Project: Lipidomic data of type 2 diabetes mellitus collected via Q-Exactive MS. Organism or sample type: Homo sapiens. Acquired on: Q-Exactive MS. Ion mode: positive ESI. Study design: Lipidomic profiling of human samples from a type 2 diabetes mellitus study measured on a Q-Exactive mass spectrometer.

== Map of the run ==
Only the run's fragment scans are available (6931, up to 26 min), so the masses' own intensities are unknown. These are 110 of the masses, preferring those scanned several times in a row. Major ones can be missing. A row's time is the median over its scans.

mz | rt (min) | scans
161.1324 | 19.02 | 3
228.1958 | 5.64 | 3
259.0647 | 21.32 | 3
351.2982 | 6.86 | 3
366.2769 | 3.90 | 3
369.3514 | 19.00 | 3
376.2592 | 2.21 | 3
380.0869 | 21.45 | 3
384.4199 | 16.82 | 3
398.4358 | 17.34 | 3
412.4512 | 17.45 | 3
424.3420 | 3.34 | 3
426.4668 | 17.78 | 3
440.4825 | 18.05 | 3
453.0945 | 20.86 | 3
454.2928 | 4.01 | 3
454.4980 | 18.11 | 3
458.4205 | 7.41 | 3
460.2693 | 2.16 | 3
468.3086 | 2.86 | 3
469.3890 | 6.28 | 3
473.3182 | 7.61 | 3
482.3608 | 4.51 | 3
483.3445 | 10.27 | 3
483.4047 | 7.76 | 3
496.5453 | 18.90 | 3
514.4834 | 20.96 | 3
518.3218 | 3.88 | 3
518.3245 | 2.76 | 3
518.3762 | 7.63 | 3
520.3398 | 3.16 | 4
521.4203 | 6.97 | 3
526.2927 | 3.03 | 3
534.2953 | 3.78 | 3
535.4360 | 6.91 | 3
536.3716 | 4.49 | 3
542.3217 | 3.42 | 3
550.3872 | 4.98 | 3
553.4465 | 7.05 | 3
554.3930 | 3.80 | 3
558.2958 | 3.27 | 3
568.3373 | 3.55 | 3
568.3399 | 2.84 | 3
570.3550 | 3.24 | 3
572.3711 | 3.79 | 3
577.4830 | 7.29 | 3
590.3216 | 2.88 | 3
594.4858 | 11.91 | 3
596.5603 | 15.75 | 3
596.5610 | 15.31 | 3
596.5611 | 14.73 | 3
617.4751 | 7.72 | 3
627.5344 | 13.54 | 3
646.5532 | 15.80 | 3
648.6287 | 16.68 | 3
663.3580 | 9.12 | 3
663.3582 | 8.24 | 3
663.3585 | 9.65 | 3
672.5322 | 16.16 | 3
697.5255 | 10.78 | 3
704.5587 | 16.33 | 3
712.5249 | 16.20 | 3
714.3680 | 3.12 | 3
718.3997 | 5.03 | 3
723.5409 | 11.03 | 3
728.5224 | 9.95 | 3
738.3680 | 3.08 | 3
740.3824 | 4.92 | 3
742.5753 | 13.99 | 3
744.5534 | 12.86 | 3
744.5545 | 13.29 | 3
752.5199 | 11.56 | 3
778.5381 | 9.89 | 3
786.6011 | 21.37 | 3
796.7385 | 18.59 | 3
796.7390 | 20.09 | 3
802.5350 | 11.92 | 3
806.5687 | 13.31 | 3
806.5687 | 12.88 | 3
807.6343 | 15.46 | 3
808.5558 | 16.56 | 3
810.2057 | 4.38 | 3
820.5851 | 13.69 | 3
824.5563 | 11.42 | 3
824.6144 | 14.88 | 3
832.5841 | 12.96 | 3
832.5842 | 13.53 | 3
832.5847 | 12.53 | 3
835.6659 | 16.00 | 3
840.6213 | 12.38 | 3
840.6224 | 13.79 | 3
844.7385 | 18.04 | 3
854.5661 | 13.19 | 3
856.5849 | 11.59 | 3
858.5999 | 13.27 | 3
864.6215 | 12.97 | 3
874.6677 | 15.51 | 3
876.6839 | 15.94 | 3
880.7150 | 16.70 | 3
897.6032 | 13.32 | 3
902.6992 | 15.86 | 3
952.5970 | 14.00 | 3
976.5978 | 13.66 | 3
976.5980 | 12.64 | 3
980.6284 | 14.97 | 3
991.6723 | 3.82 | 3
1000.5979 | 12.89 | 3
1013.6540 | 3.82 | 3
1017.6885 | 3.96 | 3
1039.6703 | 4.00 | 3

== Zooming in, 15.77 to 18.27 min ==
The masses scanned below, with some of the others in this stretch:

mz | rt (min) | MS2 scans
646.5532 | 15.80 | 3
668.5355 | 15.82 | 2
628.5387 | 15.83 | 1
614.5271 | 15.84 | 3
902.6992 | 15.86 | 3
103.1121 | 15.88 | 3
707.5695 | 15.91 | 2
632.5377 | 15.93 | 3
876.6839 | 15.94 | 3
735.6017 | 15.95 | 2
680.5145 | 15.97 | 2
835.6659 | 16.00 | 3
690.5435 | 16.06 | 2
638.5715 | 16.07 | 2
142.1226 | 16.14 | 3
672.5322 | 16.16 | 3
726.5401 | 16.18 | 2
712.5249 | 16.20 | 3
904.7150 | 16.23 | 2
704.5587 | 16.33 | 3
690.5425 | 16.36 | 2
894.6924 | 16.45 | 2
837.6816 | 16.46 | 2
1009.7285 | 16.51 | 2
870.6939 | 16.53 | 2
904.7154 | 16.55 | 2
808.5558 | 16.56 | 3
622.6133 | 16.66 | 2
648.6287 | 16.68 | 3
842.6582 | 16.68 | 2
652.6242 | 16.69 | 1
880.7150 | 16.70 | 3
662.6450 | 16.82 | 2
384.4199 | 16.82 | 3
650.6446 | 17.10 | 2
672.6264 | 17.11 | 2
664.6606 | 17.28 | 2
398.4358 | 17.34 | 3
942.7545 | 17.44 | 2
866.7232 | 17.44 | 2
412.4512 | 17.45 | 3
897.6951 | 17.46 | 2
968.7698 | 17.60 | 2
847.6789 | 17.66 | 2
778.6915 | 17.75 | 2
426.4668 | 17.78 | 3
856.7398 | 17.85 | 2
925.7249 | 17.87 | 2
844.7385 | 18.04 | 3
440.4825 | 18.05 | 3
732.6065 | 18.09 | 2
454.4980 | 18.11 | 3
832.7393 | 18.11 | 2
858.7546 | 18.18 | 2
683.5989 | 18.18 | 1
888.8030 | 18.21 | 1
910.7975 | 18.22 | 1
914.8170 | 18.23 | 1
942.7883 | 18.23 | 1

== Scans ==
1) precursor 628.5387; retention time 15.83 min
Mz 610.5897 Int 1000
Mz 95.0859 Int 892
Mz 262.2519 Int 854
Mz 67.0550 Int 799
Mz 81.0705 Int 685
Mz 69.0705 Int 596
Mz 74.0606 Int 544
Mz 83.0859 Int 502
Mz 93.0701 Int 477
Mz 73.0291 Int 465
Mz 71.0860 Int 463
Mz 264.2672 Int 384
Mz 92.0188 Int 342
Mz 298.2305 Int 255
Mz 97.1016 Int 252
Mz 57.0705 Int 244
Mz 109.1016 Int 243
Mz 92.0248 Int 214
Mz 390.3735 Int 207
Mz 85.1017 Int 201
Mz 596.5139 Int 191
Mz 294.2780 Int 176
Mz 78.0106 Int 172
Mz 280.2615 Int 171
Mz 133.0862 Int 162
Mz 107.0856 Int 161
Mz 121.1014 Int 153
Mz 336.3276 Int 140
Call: Neutral losses: CH4O to 596.5139. Low-mass fragments fit 133.0862 C6H13O3+, 121.1014 C9H13+, 109.1016 C8H13+, 107.0856 C8H11+, 97.1016 C7H13+, 95.0859 C7H11+, 93.0701 C7H9+, 92.0248 C4H2N3+, 85.1017 C6H13+, 83.0859 C6H11+, 81.0705 C6H9+, 74.0606 C3H8NO+, 73.0291 C3H5O2+, 71.0860 C5H11+, 69.0705 C5H9+, 67.0550 C5H7+, 57.0705 C4H9+. Possible markers: 133.0862 (polyethylene glycol unit). Formula: undetermined. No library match.

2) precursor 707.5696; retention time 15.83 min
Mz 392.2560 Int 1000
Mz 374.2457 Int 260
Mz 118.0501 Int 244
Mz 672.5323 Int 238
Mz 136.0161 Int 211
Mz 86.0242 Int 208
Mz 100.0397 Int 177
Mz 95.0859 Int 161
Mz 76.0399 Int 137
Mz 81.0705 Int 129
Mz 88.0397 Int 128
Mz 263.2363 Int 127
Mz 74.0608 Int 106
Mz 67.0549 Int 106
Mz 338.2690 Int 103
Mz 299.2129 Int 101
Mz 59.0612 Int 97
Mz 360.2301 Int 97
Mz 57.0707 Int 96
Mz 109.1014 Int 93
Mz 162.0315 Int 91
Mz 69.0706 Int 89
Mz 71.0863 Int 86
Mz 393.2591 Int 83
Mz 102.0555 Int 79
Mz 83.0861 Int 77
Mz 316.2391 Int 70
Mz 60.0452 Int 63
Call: Low-mass fragments fit 118.0501 C4H8NO3+, 109.1014 C8H13+, 102.0555 C4H8NO2+, 100.0397 C4H6NO2+, 95.0859 C7H11+, 88.0397 C3H6NO2+, 86.0242 C3H4NO2+, 83.0861 C6H11+, 81.0705 C6H9+, 76.0399 C2H6NO2+, 74.0608 C3H8NO+, 71.0863 C5H11+, 69.0706 C5H9+, 67.0549 C5H7+. Formula candidates: C40H75N4O6+ 0.09. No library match.

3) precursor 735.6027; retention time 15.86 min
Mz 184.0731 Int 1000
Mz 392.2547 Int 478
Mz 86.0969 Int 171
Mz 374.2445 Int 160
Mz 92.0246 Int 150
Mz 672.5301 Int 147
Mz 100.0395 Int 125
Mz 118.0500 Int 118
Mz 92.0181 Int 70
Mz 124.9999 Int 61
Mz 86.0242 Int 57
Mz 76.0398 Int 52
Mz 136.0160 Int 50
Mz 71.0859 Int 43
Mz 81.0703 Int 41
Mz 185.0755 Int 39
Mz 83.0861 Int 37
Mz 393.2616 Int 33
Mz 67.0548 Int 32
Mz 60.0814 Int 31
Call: Low-mass fragments fit 118.0500 C4H8NO3+, 100.0395 C4H6NO2+, 92.0246 C4H2N3+, 86.0969 C5H12N+, 86.0242 C3H4NO2+, 76.0398 C2H6NO2+. Formula: undetermined. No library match.

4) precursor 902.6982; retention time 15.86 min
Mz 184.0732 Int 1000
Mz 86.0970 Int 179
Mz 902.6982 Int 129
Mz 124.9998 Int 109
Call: Likely formula C54H96NO7P ([M+H]+, ion C54H97NO7P+).
Peak assignments:
  902.6982 C54H97NO7P+ (precursor)
  184.0732 C5H15NO4P+
  124.9998 C2H6O4P+
  86.0970 C5H12N+

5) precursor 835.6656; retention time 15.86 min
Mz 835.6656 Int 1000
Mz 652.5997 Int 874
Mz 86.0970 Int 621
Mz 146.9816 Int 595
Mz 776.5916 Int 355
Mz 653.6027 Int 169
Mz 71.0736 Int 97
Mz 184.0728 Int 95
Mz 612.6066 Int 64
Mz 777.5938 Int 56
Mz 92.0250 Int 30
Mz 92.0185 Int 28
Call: Ion formula C47H93N2NaO6P+; adduct and structure open.

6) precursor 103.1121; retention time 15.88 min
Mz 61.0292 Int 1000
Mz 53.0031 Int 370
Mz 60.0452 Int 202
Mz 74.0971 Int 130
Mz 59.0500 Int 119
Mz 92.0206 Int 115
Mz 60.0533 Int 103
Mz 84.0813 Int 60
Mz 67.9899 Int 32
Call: Low-mass fragments fit 74.0971 C4H12N+. Formula: undetermined. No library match.

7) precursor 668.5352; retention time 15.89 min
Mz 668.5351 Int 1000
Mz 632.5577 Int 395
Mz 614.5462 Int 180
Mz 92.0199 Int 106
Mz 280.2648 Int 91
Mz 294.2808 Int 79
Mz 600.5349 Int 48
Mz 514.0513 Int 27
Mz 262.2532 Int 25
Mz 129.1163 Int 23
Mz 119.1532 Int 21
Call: Likely inorganic or metal-containing ion.

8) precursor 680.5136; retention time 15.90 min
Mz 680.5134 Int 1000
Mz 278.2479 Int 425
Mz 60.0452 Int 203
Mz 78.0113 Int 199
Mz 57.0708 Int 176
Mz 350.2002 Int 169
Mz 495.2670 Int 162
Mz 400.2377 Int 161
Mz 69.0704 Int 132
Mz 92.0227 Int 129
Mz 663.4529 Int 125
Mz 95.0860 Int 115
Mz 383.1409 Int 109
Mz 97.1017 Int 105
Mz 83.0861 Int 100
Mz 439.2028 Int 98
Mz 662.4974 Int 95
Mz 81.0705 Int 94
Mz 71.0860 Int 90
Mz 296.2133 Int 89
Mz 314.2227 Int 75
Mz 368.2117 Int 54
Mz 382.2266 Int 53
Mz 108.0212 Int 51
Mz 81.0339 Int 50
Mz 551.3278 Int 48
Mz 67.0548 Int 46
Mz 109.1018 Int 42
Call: Low-mass fragments fit 109.1018 C8H13+, 97.1017 C7H13+, 95.0860 C7H11+, 83.0861 C6H11+, 81.0705 C6H9+, 81.0339 C5H5O+, 71.0860 C5H11+, 69.0704 C5H9+, 67.0548 C5H7+. Formula: undetermined. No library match.

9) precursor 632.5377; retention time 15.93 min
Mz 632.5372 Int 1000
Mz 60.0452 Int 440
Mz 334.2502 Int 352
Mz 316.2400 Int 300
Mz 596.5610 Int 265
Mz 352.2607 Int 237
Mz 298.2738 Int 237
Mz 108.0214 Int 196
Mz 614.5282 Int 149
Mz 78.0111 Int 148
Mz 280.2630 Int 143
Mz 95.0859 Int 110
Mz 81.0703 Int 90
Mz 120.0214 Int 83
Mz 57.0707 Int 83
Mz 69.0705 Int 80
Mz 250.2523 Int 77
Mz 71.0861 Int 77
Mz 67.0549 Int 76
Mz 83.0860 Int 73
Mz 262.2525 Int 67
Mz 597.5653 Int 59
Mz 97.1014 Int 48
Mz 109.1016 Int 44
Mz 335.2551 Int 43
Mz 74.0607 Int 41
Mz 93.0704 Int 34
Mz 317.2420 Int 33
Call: Neutral losses: H2O to 614.5282. Low-mass fragments fit 109.1016 C8H13+, 97.1014 C7H13+, 95.0859 C7H11+, 93.0704 C7H9+, 83.0860 C6H11+, 81.0703 C6H9+, 74.0607 C3H8NO+, 71.0861 C5H11+, 69.0705 C5H9+, 67.0549 C5H7+. Formula: undetermined. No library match.

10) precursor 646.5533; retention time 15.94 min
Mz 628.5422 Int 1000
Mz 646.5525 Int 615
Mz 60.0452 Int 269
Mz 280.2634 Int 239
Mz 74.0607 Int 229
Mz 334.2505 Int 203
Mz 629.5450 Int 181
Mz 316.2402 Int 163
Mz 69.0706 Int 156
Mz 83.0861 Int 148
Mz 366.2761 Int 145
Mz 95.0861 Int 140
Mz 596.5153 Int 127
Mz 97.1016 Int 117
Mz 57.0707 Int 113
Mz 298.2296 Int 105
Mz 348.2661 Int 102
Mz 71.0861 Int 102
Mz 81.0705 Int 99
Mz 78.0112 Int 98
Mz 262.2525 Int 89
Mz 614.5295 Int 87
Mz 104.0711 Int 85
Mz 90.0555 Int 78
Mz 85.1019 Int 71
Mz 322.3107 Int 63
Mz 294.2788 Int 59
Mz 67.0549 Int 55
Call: Low-mass fragments fit 104.0711 C4H10NO2+, 97.1016 C7H13+, 95.0861 C7H11+, 90.0555 C3H8NO2+, 85.1019 C6H13+, 83.0861 C6H11+, 81.0705 C6H9+, 74.0607 C3H8NO+, 71.0861 C5H11+, 69.0706 C5H9+, 67.0549 C5H7+. Formula candidates: C39H72N3O4+ 0.12. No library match.

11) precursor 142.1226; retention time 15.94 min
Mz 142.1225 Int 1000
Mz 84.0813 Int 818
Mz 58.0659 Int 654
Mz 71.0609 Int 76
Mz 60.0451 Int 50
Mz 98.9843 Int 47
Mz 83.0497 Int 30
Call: Likely formula C8H15NO ([M+H]+, ion C8H16NO+).
Peak assignments:
  142.1225 C8H16NO+ (precursor)
  84.0813 C5H10N+ (loss of C3H6O)
  60.0451 C2H6NO+ (loss of C6H10)
  58.0659 C3H8N+ (loss of C5H8O)

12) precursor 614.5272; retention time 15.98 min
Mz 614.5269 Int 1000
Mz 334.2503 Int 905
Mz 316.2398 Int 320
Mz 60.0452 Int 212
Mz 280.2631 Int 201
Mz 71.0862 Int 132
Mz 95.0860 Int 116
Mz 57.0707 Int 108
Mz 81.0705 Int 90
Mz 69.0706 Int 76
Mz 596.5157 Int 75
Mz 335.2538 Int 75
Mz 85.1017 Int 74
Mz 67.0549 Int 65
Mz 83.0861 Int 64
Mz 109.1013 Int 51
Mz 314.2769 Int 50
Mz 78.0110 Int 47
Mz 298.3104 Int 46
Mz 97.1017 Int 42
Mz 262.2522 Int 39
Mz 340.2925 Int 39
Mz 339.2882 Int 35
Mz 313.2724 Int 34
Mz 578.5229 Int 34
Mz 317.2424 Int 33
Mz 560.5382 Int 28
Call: Low-mass fragments fit 109.1013 C8H13+, 95.0860 C7H11+, 85.1017 C6H13+, 83.0861 C6H11+, 81.0705 C6H9+, 71.0862 C5H11+, 69.0706 C5H9+, 67.0549 C5H7+. Formula: undetermined. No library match.

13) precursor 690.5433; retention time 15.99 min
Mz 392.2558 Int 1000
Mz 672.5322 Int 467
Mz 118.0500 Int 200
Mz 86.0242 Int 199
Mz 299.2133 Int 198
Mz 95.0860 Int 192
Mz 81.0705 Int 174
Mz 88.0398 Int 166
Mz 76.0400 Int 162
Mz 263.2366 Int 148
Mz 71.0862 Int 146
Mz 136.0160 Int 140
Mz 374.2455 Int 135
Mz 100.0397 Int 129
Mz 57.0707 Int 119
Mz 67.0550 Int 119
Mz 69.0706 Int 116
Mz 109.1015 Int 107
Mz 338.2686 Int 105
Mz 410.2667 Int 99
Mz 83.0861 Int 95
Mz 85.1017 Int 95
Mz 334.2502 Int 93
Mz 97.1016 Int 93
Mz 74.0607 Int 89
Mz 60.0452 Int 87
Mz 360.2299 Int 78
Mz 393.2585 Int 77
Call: Low-mass fragments fit 118.0500 C4H8NO3+, 109.1015 C8H13+, 100.0397 C4H6NO2+, 97.1016 C7H13+, 95.0860 C7H11+, 88.0398 C3H6NO2+, 86.0242 C3H4NO2+, 85.1017 C6H13+, 83.0861 C6H11+, 81.0705 C6H9+, 76.0400 C2H6NO2+, 74.0607 C3H8NO+, 71.0862 C5H11+, 69.0706 C5H9+, 67.0550 C5H7+. Formula: undetermined. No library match.

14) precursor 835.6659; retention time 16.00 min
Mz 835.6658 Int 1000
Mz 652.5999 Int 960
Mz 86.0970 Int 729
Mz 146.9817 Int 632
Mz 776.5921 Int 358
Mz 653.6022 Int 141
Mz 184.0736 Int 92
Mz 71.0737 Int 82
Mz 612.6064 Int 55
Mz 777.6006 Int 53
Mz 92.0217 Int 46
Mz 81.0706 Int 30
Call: Ion formula C47H93N2NaO6P+; adduct and structure open.

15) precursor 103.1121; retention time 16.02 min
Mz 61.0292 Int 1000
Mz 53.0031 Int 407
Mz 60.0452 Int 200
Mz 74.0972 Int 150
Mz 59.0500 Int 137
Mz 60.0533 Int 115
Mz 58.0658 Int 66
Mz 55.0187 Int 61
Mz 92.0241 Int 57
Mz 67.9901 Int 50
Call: Low-mass fragments fit 74.0972 C4H12N+, 58.0658 C3H8N+. Formula: undetermined. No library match.

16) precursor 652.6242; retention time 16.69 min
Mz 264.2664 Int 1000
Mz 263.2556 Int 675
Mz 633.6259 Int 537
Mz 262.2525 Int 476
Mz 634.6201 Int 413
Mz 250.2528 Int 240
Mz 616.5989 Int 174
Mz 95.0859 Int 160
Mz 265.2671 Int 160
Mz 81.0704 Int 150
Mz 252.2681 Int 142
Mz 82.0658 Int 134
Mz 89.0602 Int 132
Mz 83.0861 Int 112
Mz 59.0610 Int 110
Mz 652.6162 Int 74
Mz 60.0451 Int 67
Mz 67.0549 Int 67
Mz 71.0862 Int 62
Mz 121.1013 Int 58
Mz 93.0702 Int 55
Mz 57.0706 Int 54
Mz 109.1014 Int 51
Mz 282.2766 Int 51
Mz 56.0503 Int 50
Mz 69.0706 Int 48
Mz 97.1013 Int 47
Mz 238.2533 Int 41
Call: Tentative composition C41H82NO4+.

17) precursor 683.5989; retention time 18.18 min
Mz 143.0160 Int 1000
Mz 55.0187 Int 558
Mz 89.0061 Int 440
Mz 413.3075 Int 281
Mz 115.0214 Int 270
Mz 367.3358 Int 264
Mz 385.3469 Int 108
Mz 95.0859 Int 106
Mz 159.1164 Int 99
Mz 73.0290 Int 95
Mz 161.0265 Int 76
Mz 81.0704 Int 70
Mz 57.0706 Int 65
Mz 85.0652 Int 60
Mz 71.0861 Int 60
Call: Low-mass fragments fit 95.0859 C7H11+, 85.0652 C5H9O+, 81.0704 C6H9+, 73.0290 C3H5O2+, 71.0861 C5H11+, 57.0706 C4H9+. Formula: undetermined. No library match.

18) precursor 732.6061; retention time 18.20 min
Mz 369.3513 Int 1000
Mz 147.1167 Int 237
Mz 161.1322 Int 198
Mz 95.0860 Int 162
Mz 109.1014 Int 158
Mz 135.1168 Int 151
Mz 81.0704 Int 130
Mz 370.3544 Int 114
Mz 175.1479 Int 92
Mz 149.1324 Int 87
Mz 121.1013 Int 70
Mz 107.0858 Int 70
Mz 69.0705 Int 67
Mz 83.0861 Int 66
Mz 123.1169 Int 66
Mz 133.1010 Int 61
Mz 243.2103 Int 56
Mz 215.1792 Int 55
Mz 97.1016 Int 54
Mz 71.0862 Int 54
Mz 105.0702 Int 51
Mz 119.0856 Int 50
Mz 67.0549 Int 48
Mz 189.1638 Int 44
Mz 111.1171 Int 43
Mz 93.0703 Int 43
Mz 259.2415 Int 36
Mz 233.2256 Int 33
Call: Low-mass fragments fit 149.1324 C11H17+, 135.1168 C10H15+, 123.1169 C9H15+, 121.1013 C9H13+, 119.0856 C9H11+, 109.1014 C8H13+, 107.0858 C8H11+, 105.0702 C8H9+, 97.1016 C7H13+, 95.0860 C7H11+, 83.0861 C6H11+, 81.0704 C6H9+, 71.0862 C5H11+, 69.0705 C5H9+. Formula: undetermined. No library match.

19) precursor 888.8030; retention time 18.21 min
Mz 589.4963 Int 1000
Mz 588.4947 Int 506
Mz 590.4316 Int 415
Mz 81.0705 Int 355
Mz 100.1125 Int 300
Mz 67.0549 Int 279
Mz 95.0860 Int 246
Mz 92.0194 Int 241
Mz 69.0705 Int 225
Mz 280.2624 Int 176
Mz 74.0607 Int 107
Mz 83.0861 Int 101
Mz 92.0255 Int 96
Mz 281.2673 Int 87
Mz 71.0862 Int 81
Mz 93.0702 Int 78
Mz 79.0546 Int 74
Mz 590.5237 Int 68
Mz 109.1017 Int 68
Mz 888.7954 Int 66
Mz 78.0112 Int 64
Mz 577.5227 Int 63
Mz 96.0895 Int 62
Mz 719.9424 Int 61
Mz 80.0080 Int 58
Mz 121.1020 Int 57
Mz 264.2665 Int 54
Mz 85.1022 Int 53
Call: Ion formula C56H106NO6+; adduct and structure open. A better scan would help confirm this.

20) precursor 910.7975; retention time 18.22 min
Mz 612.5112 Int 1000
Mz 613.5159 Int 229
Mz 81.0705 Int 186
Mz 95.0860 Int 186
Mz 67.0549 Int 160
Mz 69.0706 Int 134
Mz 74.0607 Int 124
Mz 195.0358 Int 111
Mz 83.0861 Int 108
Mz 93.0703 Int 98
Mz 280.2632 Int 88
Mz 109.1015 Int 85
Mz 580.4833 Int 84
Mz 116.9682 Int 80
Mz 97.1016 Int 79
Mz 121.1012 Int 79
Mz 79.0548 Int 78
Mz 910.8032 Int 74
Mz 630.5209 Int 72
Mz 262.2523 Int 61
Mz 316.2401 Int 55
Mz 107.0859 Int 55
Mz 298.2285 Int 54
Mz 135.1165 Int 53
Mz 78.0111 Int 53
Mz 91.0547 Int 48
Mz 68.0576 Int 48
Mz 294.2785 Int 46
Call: Low-mass fragments fit 121.1012 C9H13+, 109.1015 C8H13+, 107.0859 C8H11+, 97.1016 C7H13+, 95.0860 C7H11+, 93.0703 C7H9+, 83.0861 C6H11+, 81.0705 C6H9+, 79.0548 C6H7+, 74.0607 C3H8NO+, 69.0706 C5H9+, 67.0549 C5H7+. Formula: undetermined. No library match.

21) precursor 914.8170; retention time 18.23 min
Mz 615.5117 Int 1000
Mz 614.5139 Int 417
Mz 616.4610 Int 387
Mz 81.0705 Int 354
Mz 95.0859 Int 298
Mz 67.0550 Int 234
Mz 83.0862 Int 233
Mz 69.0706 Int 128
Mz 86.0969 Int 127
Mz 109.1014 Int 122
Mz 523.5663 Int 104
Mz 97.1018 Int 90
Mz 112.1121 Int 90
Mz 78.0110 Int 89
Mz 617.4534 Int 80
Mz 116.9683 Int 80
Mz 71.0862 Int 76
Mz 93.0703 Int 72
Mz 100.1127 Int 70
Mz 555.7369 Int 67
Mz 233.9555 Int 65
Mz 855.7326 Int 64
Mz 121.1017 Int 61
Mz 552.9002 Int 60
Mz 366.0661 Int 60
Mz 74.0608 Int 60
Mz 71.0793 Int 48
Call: Tentative composition C58H108NO6+.

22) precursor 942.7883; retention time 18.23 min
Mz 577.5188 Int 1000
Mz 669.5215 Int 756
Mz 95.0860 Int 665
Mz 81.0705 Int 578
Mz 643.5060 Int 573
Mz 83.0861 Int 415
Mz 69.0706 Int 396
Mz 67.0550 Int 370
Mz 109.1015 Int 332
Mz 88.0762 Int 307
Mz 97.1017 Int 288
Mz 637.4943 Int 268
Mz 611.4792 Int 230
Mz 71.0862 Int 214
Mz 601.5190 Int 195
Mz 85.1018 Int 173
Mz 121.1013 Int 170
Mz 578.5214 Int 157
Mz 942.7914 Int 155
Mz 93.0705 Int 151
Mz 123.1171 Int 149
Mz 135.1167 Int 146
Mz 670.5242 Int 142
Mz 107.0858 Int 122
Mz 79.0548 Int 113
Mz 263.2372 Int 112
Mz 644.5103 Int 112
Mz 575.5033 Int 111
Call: Low-mass fragments fit 135.1167 C10H15+, 123.1171 C9H15+, 121.1013 C9H13+, 109.1015 C8H13+, 107.0858 C8H11+, 97.1017 C7H13+, 95.0860 C7H11+, 93.0705 C7H9+, 88.0762 C4H10NO+, 85.1018 C6H13+, 83.0861 C6H11+, 81.0705 C6H9+, 79.0548 C6H7+, 71.0862 C5H11+, 69.0706 C5H9+, 67.0550 C5H7+. Formula: undetermined. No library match.

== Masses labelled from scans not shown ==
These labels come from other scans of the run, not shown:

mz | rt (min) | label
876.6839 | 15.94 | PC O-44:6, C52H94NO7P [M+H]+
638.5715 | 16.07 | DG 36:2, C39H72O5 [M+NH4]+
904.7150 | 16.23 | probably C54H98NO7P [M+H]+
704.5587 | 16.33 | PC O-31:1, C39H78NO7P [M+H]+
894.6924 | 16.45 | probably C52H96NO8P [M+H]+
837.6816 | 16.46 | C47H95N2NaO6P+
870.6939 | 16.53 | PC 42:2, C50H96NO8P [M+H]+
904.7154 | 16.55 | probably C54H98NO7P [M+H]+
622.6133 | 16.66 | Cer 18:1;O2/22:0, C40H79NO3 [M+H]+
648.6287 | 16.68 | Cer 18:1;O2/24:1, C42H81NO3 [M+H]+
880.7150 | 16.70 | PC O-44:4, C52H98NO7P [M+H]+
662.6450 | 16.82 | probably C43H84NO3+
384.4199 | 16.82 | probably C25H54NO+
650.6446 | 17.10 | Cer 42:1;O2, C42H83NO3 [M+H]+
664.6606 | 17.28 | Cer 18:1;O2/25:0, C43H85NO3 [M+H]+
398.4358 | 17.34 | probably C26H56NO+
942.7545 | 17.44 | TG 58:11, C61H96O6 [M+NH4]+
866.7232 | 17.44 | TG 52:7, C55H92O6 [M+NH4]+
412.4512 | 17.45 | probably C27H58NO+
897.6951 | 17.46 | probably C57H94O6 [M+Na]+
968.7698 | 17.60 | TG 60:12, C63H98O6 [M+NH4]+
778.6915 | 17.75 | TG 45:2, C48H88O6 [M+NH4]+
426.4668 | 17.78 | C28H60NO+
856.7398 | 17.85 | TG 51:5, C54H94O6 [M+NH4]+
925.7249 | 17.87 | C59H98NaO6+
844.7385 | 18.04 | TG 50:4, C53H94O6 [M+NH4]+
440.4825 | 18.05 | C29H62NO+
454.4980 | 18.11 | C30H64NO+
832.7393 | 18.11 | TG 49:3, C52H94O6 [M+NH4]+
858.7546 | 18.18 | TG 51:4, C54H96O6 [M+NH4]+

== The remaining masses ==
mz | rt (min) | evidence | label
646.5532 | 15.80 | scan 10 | unknown
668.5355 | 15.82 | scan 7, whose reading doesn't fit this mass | unknown
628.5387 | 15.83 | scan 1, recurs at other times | unknown (perhaps background, or a peak's tail)
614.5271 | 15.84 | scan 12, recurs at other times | unknown (perhaps background, or a peak's tail)
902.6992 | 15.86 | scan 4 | probably C54H96NO7P [M+H]+
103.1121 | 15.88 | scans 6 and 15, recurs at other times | unknown (perhaps background, or a peak's tail)
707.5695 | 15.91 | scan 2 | unknown
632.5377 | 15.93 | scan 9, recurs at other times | unknown (perhaps background, or a peak's tail)
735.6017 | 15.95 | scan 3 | unknown
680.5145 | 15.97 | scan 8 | unknown
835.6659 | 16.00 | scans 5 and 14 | probably C47H93N2NaO6P+
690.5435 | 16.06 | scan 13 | unknown
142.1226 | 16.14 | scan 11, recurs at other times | probably C8H15NO [M+H]+ (perhaps background, or a peak's tail)
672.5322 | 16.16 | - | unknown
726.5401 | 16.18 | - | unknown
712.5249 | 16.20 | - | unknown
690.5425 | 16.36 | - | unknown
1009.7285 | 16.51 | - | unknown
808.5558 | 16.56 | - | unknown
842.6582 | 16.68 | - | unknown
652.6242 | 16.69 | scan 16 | tentatively C41H82NO4+
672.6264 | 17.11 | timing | probably [M+Na]+ of the molecule that gives 650.6446 (Cer 42:1;O2)
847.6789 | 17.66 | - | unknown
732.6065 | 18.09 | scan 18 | unknown
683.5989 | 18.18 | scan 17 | unknown
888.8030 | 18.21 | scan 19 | probably C56H106NO6+
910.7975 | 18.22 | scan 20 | unknown
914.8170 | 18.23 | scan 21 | tentatively C58H108NO6+
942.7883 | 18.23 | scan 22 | unknown

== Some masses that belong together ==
- At 17.10 min, 2 masses probably come from one molecule, Cer 42:1;O2 (C42H83NO3): 650.6446 [M+H]+ and 672.6264 [M+Na]+.